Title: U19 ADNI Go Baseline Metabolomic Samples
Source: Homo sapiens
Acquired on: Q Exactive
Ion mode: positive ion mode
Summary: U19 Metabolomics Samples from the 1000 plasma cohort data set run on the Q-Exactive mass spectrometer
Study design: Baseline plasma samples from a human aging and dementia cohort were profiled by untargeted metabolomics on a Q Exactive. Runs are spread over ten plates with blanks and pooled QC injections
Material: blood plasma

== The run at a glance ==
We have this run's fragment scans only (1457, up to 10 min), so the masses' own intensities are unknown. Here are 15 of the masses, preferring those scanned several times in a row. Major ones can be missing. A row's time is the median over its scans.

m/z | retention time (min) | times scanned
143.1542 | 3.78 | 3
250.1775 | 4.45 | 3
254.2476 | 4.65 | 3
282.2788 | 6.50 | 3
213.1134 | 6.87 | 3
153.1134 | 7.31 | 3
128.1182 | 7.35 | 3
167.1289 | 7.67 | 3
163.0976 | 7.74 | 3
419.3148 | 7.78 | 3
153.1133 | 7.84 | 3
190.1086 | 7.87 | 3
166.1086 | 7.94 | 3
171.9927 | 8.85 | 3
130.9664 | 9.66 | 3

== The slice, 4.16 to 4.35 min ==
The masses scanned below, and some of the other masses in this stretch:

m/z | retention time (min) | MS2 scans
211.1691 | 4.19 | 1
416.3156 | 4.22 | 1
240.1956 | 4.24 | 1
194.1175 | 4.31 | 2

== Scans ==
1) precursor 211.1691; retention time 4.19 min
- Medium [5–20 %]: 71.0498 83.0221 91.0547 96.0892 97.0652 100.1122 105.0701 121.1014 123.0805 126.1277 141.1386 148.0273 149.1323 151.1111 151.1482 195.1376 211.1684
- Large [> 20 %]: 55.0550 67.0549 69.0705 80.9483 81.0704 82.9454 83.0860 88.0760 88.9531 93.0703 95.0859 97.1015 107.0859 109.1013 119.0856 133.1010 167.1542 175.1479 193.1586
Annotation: Ion C13H23O2+, likely [M+H]+ of C13H22O2; structure open.
Structure candidates for C13H22O2 [M+H]+, most likely first: 13-methyl-1-oxacyclotridec-10-en-2-one, CC1CC=CCCCCCCCC(=O)O1 (0.19); 1-oxacyclotetradec-12-en-2-one, O=C1CCCCCCCCCC=CCO1 (0.10); something else (0.71)
Peak formulas, by exact mass: m/z 55.0550 C4H7+; m/z 67.0549 C5H7+; m/z 69.0705 C5H9+; m/z 71.0498 C4H7O+; m/z 81.0704 C6H9+; m/z 83.0860 C6H11+; m/z 91.0547 C7H7+; m/z 93.0703 C7H9+; m/z 95.0859 C7H11+; m/z 97.0652 C6H9O+; m/z 97.1015 C7H13+; m/z 105.0701 C8H9+; m/z 107.0859 C8H11+; m/z 109.1013 C8H13+; m/z 121.1014 C9H13+ (C4H10O2 lost); m/z 123.0805 C8H11O+ (C5H12O lost); m/z 133.1010 C10H13+; m/z 149.1323 C11H17+ (C2H6O2 lost); m/z 151.1111 C10H15O+ (C3H8O lost); m/z 151.1482 C11H19+ (C2H4O2 lost); m/z 175.1479 C13H19+ (2 H2O lost); m/z 193.1586 C13H21O+ (H2O lost); m/z 195.1376 C12H19O2+ (CH4 lost); m/z 211.1684 precursor

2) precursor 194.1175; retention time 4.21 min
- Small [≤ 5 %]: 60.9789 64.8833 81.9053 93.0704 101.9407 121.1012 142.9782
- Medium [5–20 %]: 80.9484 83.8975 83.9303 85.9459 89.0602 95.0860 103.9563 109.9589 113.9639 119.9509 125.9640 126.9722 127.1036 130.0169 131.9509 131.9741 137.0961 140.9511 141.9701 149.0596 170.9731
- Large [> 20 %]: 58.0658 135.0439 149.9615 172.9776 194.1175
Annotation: Ion formula C11H16NO2+; adduct and structure open. This scan alone may not settle the call.

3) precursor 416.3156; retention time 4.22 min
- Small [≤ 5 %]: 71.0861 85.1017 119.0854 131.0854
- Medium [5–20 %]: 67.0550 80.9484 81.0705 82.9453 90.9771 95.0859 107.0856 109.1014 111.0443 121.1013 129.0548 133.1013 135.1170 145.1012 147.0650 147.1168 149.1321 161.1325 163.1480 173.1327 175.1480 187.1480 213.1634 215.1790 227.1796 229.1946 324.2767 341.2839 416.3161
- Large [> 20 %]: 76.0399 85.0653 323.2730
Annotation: [M+H-H2O]+ of C26H43NO4, probably Glycolithocholic acid, CC(CCC(=O)NCC(=O)O)C1CCC2C3CCC4CC(O)CCC4(C)C3CCC12C. Class: Steroids and steroid derivatives.
Structure candidates for C26H43NO4 [M+H-H2O]+, most likely first: Glycolithocholic acid, CC(CCC(=O)NCC(=O)O)C1CCC2C3CCC4CC(O)CCC4(C)C3CCC12C (0.80); something else (0.20)
Peak formulas, by exact mass: m/z 67.0550 C5H7+; m/z 71.0861 C5H11+; m/z 76.0399 C2H6NO2+; m/z 81.0705 C6H9+; m/z 85.0653 C5H9O+; m/z 85.1017 C6H13+; m/z 95.0859 C7H11+; m/z 107.0856 C8H11+; m/z 109.1014 C8H13+; m/z 111.0443 C6H7O2+; m/z 119.0854 C9H11+; m/z 121.1013 C9H13+; m/z 129.0548 C6H9O3+; m/z 131.0854 C10H11+; m/z 133.1013 C10H13+; m/z 135.1170 C10H15+; m/z 145.1012 C11H13+; m/z 147.1168 C11H15+; m/z 149.1321 C11H17+; m/z 161.1325 C12H17+; m/z 163.1480 C12H19+; m/z 173.1327 C13H17+; m/z 175.1480 C13H19+; m/z 187.1480 C14H19+; m/z 213.1634 C16H21+; m/z 215.1790 C16H23+; m/z 227.1796 C17H23+; m/z 229.1946 C17H25+; m/z 323.2730 C24H35+ (C2H7NO3 lost); m/z 341.2839 C24H37O+ (C2H5NO2 lost); m/z 416.3161 precursor

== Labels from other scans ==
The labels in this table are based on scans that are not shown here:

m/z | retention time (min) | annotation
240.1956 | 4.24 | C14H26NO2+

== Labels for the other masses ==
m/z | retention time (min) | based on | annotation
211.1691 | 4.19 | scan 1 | probably C13H22O2 [M+H]+
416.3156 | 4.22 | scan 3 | likely Glycolithocholic acid, C26H43NO4 [M+H-H2O]+
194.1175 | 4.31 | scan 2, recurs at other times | probably C11H16NO2+ (perhaps background, or a peak's tail)